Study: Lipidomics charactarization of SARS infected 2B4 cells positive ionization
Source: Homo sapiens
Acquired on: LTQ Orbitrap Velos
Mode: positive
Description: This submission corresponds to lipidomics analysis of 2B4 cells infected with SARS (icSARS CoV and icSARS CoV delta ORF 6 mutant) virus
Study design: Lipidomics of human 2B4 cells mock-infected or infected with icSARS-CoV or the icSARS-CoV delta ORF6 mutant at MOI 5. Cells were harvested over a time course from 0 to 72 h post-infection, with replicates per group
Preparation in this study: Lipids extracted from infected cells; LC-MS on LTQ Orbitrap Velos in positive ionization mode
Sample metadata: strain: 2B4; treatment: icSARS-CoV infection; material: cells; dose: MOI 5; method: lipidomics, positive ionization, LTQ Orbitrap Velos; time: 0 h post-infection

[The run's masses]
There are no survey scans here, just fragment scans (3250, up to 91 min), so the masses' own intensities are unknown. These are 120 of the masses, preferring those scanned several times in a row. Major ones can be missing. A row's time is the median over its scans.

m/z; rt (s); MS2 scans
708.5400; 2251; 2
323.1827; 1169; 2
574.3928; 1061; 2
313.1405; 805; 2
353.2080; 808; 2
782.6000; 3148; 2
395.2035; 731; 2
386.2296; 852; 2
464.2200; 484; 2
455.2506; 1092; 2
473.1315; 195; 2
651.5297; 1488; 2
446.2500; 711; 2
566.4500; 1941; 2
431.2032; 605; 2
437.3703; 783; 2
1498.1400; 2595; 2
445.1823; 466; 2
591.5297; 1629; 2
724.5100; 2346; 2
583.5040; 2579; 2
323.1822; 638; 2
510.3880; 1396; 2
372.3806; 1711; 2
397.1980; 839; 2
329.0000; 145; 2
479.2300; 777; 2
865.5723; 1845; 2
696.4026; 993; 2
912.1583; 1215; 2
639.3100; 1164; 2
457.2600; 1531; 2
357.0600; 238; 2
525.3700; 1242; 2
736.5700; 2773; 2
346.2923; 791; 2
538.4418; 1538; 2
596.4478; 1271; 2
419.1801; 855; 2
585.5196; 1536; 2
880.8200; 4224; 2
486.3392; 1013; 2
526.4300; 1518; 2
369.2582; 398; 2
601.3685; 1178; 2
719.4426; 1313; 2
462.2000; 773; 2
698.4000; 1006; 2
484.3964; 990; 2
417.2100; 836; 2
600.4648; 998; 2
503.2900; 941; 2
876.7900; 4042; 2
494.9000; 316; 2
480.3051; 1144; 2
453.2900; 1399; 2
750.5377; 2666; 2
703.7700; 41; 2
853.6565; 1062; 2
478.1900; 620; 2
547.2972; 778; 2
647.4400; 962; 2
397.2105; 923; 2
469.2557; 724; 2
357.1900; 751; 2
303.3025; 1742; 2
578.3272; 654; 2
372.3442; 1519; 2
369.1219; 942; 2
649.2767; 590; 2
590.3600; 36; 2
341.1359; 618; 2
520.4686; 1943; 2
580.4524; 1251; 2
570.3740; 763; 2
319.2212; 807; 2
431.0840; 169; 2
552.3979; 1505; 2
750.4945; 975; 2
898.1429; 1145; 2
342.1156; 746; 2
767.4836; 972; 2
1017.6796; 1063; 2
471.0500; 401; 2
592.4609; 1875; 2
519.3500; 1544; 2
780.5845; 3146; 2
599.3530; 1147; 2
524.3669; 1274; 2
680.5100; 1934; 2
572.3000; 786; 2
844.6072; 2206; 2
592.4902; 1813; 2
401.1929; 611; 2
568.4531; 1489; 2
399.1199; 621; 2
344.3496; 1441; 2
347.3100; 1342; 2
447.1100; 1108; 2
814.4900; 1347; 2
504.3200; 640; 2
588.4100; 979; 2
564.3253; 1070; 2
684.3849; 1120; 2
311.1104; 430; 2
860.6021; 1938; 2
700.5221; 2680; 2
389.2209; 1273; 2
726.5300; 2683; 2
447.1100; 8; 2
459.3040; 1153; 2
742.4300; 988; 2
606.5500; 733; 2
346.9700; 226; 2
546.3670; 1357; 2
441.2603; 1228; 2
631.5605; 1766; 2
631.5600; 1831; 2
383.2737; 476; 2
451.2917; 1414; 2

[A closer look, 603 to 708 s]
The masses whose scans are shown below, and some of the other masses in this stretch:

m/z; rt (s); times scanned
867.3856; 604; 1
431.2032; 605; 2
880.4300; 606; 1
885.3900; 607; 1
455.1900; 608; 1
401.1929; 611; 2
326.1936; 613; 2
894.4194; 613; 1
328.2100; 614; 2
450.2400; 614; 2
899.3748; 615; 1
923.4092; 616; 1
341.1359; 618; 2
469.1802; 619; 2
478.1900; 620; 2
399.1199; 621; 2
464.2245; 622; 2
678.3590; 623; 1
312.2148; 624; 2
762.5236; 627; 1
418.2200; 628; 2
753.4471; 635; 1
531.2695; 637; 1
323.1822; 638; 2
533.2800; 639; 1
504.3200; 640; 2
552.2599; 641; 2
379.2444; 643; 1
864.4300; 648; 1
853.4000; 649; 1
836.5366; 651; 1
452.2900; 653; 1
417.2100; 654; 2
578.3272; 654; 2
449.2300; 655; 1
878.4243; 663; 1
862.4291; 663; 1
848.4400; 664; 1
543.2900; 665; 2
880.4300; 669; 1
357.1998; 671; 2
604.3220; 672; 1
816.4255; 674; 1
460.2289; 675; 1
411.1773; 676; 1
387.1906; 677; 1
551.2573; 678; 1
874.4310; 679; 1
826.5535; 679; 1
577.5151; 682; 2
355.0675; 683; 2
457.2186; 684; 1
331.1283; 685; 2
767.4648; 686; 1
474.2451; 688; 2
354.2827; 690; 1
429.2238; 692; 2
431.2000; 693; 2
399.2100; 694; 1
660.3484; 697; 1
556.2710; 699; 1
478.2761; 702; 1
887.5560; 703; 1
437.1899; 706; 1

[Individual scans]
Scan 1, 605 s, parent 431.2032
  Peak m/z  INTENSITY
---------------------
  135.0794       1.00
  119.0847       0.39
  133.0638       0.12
Ranked ion formulas (unconfirmed): C24H31O7+ 0.81. The first would be C24H30O7 as [M+H]+. Assuming C24H31O7+: fragments: 135.0794 C9H11O+, 133.0638 C9H9O+, 119.0847 C9H11+.

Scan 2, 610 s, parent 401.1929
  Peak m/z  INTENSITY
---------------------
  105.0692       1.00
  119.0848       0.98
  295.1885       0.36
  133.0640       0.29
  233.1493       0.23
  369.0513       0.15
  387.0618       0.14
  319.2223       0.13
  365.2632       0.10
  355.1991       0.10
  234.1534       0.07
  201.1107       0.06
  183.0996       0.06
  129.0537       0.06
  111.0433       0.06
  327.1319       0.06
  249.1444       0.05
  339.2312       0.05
By mass alone: 119.0848 C9H11+, 105.0692 C8H9+.

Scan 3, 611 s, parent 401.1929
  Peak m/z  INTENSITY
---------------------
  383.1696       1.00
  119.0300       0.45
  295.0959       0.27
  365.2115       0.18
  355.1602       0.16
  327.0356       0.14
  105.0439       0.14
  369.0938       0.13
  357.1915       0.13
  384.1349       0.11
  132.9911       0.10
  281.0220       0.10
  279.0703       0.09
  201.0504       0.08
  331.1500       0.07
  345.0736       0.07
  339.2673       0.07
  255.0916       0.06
Best ion formula, uncertain: C23H29O6+. A better scan would help confirm this. Some main peaks are unassigned, so the spectrum may be mixed.

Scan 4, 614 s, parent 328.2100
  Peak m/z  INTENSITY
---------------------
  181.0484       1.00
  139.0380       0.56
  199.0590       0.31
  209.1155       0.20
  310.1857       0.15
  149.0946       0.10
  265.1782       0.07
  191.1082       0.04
Best ion formula, uncertain: C17H30NO5+. A better scan would help confirm this.

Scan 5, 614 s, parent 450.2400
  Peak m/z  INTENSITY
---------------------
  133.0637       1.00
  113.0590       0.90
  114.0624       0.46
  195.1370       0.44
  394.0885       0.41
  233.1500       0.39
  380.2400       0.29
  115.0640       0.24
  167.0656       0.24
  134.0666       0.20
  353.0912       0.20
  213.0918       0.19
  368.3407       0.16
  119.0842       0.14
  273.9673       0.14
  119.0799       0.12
By mass alone: 119.0842 C9H11+, 119.0799 C4H11N2O2+.

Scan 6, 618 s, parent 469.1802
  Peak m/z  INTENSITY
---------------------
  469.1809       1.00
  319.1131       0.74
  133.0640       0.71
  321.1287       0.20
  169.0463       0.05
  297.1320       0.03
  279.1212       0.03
C24H30NaO8+; most likely C24H30O8 as [M+Na]+. No structure assigned.
Peak formulas, by exact mass:
469.1809 C24H30NaO8+ (precursor)
321.1287 C15H22NaO6+
319.1131 C15H20NaO6+
297.1320 C15H21O6+
279.1212 C15H19O5+
169.0463 C6H10NaO4+
133.0640 C9H9O+

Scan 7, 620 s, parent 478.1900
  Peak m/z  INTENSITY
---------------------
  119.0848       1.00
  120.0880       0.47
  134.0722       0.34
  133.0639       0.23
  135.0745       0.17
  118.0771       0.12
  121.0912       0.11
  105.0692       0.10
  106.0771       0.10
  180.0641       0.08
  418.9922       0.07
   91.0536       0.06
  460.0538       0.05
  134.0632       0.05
By mass alone: 119.0848 C9H11+, 105.0692 C8H9+, 91.0536 C7H7+.

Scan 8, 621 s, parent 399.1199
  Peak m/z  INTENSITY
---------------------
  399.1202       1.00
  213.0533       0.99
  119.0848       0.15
Best ion formula, uncertain: C25H19O5+. Likely class: Benzene and substituted derivatives.
Peak formulas, by exact mass:
399.1202 C25H19O5+ (precursor)
213.0533 C13H9O3+
119.0848 C9H11+
Structure candidates for C25H18O5 [M+H]+, most likely first:
24% bis[4-(4-hydroxyphenoxy)phenyl]methanone, O=C(c1ccc(Oc2ccc(O)cc2)cc1)c1ccc(Oc2ccc(O)cc2)cc1
9% bis[4-hydroxy-2-(4-hydroxyphenyl)phenyl]methanone, O=C(c1ccc(O)cc1-c1ccc(O)cc1)c1ccc(O)cc1-c1ccc(O)cc1
7% bis[4-(3-hydroxyphenoxy)phenyl]methanone, O=C(c1ccc(Oc2cccc(O)c2)cc1)c1ccc(Oc2cccc(O)c2)cc1
5% bis[4-(2-hydroxyphenoxy)phenyl]methanone, O=C(c1ccc(Oc2ccccc2O)cc1)c1ccc(Oc2ccccc2O)cc1
4% bis[3-hydroxy-2-(4-hydroxyphenyl)phenyl]methanone, O=C(c1cccc(O)c1-c1ccc(O)cc1)c1cccc(O)c1-c1ccc(O)cc1
51% other

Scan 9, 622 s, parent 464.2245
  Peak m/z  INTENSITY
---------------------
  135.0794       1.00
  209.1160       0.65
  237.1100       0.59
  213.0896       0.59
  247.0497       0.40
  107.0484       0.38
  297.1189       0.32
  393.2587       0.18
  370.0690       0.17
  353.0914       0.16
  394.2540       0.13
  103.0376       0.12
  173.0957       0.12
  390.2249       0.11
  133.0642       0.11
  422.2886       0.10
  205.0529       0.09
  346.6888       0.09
Comes out with scan 6, and the two masses fit one molecule, C24H30O8, as [M+Na]+ there and [M+NH4]+ here. That would make the ion C24H34NO8+.
Peak formulas, by exact mass:
390.2249 C22H32NO5+ (C2H2O3 lost)
297.1189 C14H19NO6+•
237.1100 C13H17O4+
213.0896 C14H13O2+
209.1160 C12H17O3+
173.0957 C12H13O+
135.0794 C9H11O+
133.0642 C9H9O+
107.0484 C7H7O+
103.0376 C4H7O3+

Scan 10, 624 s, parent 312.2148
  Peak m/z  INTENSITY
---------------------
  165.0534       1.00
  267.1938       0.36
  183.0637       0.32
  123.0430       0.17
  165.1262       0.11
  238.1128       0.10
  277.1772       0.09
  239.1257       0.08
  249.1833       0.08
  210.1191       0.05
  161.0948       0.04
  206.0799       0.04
C17H30NO4+; most likely C17H26O4 as [M+NH4]+. No structure assigned.
Peak formulas, by exact mass:
277.1772 C17H25O3+ (H2O + NH3 lost)
267.1938 C16H27O3+ (CH3NO lost)
249.1833 C16H25O2+ (CH5NO2 lost)
239.1257 C13H19O4+ (C4H11N lost)
183.0637 C9H11O4+
165.1262 C11H17O+
165.0534 C9H9O3+
161.0948 C11H13O+
123.0430 C7H7O2+

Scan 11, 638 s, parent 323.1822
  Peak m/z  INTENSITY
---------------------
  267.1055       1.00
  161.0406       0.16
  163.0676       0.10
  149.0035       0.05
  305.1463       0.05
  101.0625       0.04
Best ion formula, uncertain: C18H27O5+. A better scan would help confirm this. Some main peaks are unassigned, so the spectrum may be mixed.

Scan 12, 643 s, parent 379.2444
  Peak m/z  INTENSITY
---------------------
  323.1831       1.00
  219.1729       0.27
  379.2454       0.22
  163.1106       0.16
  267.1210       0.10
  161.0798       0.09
Best ion formula, uncertain: C22H35O5+.
Peak formulas, by exact mass:
379.2454 C22H35O5+ (precursor)
323.1831 C18H27O5+ (C4H8 lost)
267.1210 C14H19O5+
219.1729 C15H23O+
163.1106 C11H15O+
161.0798 C7H13O4+

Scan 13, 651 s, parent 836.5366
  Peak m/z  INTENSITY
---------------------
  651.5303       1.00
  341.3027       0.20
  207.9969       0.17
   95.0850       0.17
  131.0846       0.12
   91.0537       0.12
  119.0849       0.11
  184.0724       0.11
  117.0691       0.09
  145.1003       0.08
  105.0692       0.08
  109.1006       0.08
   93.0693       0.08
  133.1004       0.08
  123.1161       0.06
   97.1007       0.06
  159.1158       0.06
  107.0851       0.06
Fragments are those of a phosphatidylserine. Mass fits PS 40:6, C46H78NO10P, as [M+H]+.
Peak formulas, by exact mass:
341.3027 C21H41O3+
159.1158 C12H15+
145.1003 C11H13+
133.1004 C10H13+
131.0846 C10H11+
123.1161 C9H15+
119.0849 C9H11+
117.0691 C9H9+
109.1006 C8H13+
107.0851 C8H11+
105.0692 C8H9+
97.1007 C7H13+
95.0850 C7H11+
93.0693 C7H9+
91.0537 C7H7+

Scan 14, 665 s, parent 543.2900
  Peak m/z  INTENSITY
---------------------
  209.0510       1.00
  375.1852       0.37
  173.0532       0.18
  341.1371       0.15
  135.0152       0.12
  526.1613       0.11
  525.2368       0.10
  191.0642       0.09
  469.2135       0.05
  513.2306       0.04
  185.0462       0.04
Likely Cn1cc(Nc2nccc(-c3ccc4c(c3)CN(C3COC3)CCC4NC(=O)c3cn(C(C)(C)C)nn3)n2)cn1 (C28H34N10O2, [M+H]+).
Peak formulas, by exact mass:
341.1371 C21H17N4O+
Structure candidates for C28H34N10O2 [M+H]+, most likely first:
70% Cn1cc(Nc2nccc(-c3ccc4c(c3)CN(C3COC3)CCC4NC(=O)c3cn(C(C)(C)C)nn3)n2)cn1
30% other

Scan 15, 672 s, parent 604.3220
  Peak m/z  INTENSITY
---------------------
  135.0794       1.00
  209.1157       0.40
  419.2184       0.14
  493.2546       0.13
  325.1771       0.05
Likely CC(C)(c1ccc(O)cc1)c1ccc(OCC(O)COc2ccc(C(C)(C)c3ccc(OCC(O)CO)cc3)cc2)cc1 (C36H42O7, [M+NH4]+). Likely class: Benzene and substituted derivatives.
Peak formulas, by exact mass:
493.2546 C30H37O6+
419.2184 C27H31O4+
325.1771 C21H25O3+
209.1157 C12H17O3+ from *C(C)(C)c1ccc(OCC(O)CO)cc1
135.0794 C9H11O+ from *C(C)(C)c1ccc(O)cc1
Structure candidates for C36H42O7 [M+NH4]+, most likely first:
75% CC(C)(c1ccc(O)cc1)c1ccc(OCC(O)COc2ccc(C(C)(C)c3ccc(OCC(O)CO)cc3)cc2)cc1
4% CC(C)(c1ccc(OCC(O)CO)cc1)c1ccc(Oc2ccc(C(C)(C)c3ccc(OCC(O)CO)cc3)cc2)cc1
21% other

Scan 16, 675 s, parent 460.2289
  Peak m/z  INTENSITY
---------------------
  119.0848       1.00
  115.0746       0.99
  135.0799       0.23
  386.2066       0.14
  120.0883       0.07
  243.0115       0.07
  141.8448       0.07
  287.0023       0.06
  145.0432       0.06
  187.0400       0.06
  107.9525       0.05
By mass alone: 135.0799 C9H11O+, 119.0848 C9H11+.

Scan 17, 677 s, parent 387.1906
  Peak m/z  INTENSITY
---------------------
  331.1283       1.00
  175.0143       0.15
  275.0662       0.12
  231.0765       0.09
Losses from the precursor: C4H8 to 331.1283. Ranked ion formulas (unconfirmed): C19H32O6P+ 0.51. The first would be C19H31O6P as [M+H]+. Assuming C19H32O6P+: assigned product ions: 331.1283 C15H24O6P+, 275.0662 C11H16O6P+, 231.0765 C10H16O4P+, 175.0143 C6H8O4P+. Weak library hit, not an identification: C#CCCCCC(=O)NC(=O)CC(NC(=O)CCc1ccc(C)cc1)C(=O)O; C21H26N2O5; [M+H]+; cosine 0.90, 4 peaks.

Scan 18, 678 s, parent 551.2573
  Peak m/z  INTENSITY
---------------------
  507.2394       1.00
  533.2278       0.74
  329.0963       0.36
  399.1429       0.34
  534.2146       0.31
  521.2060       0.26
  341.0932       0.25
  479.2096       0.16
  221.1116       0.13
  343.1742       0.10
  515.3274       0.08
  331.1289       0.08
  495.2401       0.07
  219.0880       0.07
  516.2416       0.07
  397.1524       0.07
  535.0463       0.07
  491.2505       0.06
Best ion formula, uncertain: C30H40NaO8+. A better scan would help confirm this.

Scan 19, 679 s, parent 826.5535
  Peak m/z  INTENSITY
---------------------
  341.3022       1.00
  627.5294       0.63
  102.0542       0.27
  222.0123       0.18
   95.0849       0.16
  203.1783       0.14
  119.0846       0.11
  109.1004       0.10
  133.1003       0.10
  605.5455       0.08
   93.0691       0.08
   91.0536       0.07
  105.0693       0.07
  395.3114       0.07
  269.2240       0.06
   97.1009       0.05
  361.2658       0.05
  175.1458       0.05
C45H81NO10P+; most likely C45H80NO10P as [M+H]+. No structure assigned. Likely class: Glycerophospholipids.
Peak formulas, by exact mass:
627.5294 C41H71O4+
605.5455 C39H73O4+
395.3114 C24H43O4+
341.3022 C21H41O3+
269.2240 C20H29+
203.1783 C15H23+
133.1003 C10H13+
119.0846 C9H11+
109.1004 C8H13+
105.0693 C8H9+
102.0542 C4H8NO2+
97.1009 C7H13+
95.0849 C7H11+
93.0691 C7H9+
91.0536 C7H7+
Structure candidates for C45H80NO10P [M+H]+, most likely first:
24% CCCCCC=CCC=CCC=CCC=CCCCC(=O)OC(COC(=O)CCCCCCCCCCCCCCCCC)COP(=O)(O)OCCNCC(=O)O
76% other

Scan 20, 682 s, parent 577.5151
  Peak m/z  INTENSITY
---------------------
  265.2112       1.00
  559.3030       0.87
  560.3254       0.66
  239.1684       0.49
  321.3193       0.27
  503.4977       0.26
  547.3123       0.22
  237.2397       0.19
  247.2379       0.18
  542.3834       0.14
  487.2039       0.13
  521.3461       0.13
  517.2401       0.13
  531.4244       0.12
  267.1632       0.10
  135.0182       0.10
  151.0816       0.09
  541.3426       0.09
Best ion formula, uncertain: C37H69O4+. A better scan would help confirm this.

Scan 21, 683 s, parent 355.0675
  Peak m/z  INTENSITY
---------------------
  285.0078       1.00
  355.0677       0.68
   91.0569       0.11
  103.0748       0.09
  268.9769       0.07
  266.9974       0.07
Likely siloxane background ion.

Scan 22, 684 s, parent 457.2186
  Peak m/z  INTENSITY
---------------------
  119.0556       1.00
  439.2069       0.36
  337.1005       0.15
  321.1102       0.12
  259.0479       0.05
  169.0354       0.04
Best ion formula, uncertain: C26H33O7+. This ion alone may not settle the call.

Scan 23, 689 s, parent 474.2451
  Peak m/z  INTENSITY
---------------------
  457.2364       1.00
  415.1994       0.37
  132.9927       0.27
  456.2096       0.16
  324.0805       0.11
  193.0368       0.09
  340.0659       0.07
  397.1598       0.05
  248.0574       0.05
Best ion formula, uncertain: C26H36NO7+. A better scan would help confirm this. Some main peaks are unassigned, so the spectrum may be mixed.

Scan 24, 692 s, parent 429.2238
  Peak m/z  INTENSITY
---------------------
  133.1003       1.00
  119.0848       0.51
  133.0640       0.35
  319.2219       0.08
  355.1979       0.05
Best ion formula, uncertain: C25H33O6+.
Peak formulas, by exact mass:
133.1003 C10H13+
133.0640 C9H9O+
119.0848 C9H11+

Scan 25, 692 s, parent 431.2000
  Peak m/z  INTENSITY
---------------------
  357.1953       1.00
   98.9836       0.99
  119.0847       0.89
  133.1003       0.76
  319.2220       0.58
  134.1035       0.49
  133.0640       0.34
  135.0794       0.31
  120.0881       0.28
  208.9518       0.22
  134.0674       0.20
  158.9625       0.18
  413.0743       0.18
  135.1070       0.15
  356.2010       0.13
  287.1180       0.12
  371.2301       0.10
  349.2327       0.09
Best ion formula, uncertain: C22H32NaO7+. A better scan would help confirm this.

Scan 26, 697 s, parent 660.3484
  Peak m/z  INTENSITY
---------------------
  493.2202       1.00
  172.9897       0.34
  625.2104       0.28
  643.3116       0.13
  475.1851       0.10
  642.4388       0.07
Likely CC(C)(c1ccc(OCC(O)CO)cc1)c1ccc(OCC(O)COc2ccc(C(C)(C)c3ccc(OCC4CO4)cc3)cc2)cc1 (C39H46O8, [M+NH4]+). Likely class: Benzene and substituted derivatives. A better scan would help confirm this.
Peak formulas, by exact mass:
493.2202 C29H33O7+
Structure candidates for C39H46O8 [M+NH4]+, most likely first:
72% CC(C)(c1ccc(OCC(O)CO)cc1)c1ccc(OCC(O)COc2ccc(C(C)(C)c3ccc(OCC4CO4)cc3)cc2)cc1
28% other

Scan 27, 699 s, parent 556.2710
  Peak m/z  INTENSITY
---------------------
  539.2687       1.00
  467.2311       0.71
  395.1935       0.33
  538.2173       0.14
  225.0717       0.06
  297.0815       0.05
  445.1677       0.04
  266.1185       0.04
Best ion formula, uncertain: C27H42NO11+. A better scan would help confirm this.
Peak formulas, by exact mass:
539.2687 C27H41NO10+•
445.1677 C20H29O11+
395.1935 C20H29NO7+•

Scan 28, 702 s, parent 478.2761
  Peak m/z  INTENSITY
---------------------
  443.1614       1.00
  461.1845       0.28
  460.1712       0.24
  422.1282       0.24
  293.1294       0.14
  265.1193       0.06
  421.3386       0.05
Ion formula C26H40NO7+; adduct and structure open. A better scan would help confirm this. Some main peaks are unassigned, so the spectrum may be mixed.

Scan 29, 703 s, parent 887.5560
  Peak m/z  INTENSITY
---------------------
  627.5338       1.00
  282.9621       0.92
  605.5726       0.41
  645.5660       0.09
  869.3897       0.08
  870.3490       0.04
Tentatively the lipid PI 38:4 (C47H83O13P, [M+H]+). A better scan would help confirm this.
Peak formulas, by exact mass:
627.5338 C41H71O4+

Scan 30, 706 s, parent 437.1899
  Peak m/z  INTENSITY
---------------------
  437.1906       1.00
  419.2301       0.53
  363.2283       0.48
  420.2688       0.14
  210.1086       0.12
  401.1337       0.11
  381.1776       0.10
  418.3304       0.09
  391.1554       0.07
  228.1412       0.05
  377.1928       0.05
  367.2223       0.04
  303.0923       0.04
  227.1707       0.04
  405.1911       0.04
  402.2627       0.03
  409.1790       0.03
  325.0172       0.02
Best ion formula, uncertain: C24H30NaO6+. A better scan would help confirm this. Some main peaks are unassigned, so the spectrum may be mixed.

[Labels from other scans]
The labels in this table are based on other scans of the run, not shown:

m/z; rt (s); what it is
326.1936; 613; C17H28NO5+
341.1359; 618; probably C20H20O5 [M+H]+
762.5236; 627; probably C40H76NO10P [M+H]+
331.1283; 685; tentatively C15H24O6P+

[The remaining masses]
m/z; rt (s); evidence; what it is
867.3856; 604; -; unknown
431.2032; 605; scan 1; unknown
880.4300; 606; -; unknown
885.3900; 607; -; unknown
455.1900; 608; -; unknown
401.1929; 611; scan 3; tentatively C23H29O6+ (the spectrum may be mixed)
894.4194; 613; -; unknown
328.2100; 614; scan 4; tentatively C17H30NO5+
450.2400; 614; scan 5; unknown
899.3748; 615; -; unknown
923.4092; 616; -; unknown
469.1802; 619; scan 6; probably C24H30O8 [M+Na]+
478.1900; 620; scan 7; unknown
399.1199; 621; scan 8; tentatively C25H19O5+
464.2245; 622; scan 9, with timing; probably [M+NH4]+ of the molecule that gives 469.1802 (C24H30O8)
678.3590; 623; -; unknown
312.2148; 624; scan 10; probably C17H26O4 [M+NH4]+
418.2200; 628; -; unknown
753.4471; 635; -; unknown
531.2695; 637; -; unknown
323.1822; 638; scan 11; tentatively C18H27O5+ (the spectrum may be mixed)
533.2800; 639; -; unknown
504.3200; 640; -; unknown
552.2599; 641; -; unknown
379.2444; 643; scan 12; tentatively C22H35O5+
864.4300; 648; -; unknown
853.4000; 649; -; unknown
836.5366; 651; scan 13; PS 40:6, C46H78NO10P [M+H]+
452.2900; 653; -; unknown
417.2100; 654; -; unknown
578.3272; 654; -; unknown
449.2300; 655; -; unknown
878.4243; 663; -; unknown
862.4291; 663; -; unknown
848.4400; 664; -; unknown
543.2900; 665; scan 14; likely Cn1cc(Nc2nccc(-c3ccc4c(c3)CN(C3COC3)CCC4NC(=O)c3cn(C(C)(C)C)nn3)n2)cn1, C28H34N10O2 [M+H]+
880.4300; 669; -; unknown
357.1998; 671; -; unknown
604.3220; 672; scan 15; likely CC(C)(c1ccc(O)cc1)c1ccc(OCC(O)COc2ccc(C(C)(C)c3ccc(OCC(O)CO)cc3)cc2)cc1, C36H42O7 [M+NH4]+, usually a lab contaminant
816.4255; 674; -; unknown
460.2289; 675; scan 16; unknown
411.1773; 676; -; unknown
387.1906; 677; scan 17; unknown
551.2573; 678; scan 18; tentatively C30H40NaO8+
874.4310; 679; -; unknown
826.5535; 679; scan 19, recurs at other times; probably C45H80NO10P [M+H]+ (perhaps background, or a peak's tail)
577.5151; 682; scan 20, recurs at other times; tentatively C37H69O4+ (perhaps background, or a peak's tail)
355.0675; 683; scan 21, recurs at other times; probably a siloxane background ion (perhaps background, or a peak's tail)
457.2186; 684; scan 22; tentatively C26H33O7+
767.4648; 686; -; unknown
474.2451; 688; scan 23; tentatively C26H36NO7+ (the spectrum may be mixed)
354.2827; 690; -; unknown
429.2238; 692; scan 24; tentatively C25H33O6+
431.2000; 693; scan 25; tentatively C22H32NaO7+
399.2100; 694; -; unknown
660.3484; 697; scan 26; likely CC(C)(c1ccc(OCC(O)CO)cc1)c1ccc(OCC(O)COc2ccc(C(C)(C)c3ccc(OCC4CO4)cc3)cc2)cc1, C39H46O8 [M+NH4]+, usually a lab contaminant
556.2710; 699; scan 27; tentatively C27H42NO11+
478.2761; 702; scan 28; probably C26H40NO7+ (the spectrum may be mixed)
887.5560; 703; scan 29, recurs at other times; tentatively PI 38:4, C47H83O13P [M+H]+ (perhaps background, or a peak's tail)
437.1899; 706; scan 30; tentatively C24H30NaO6+ (the spectrum may be mixed)

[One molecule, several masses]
- At 619 s, 2 masses probably come from one molecule, C24H30O8: 469.1802 [M+Na]+ and 464.2245 [M+NH4]+.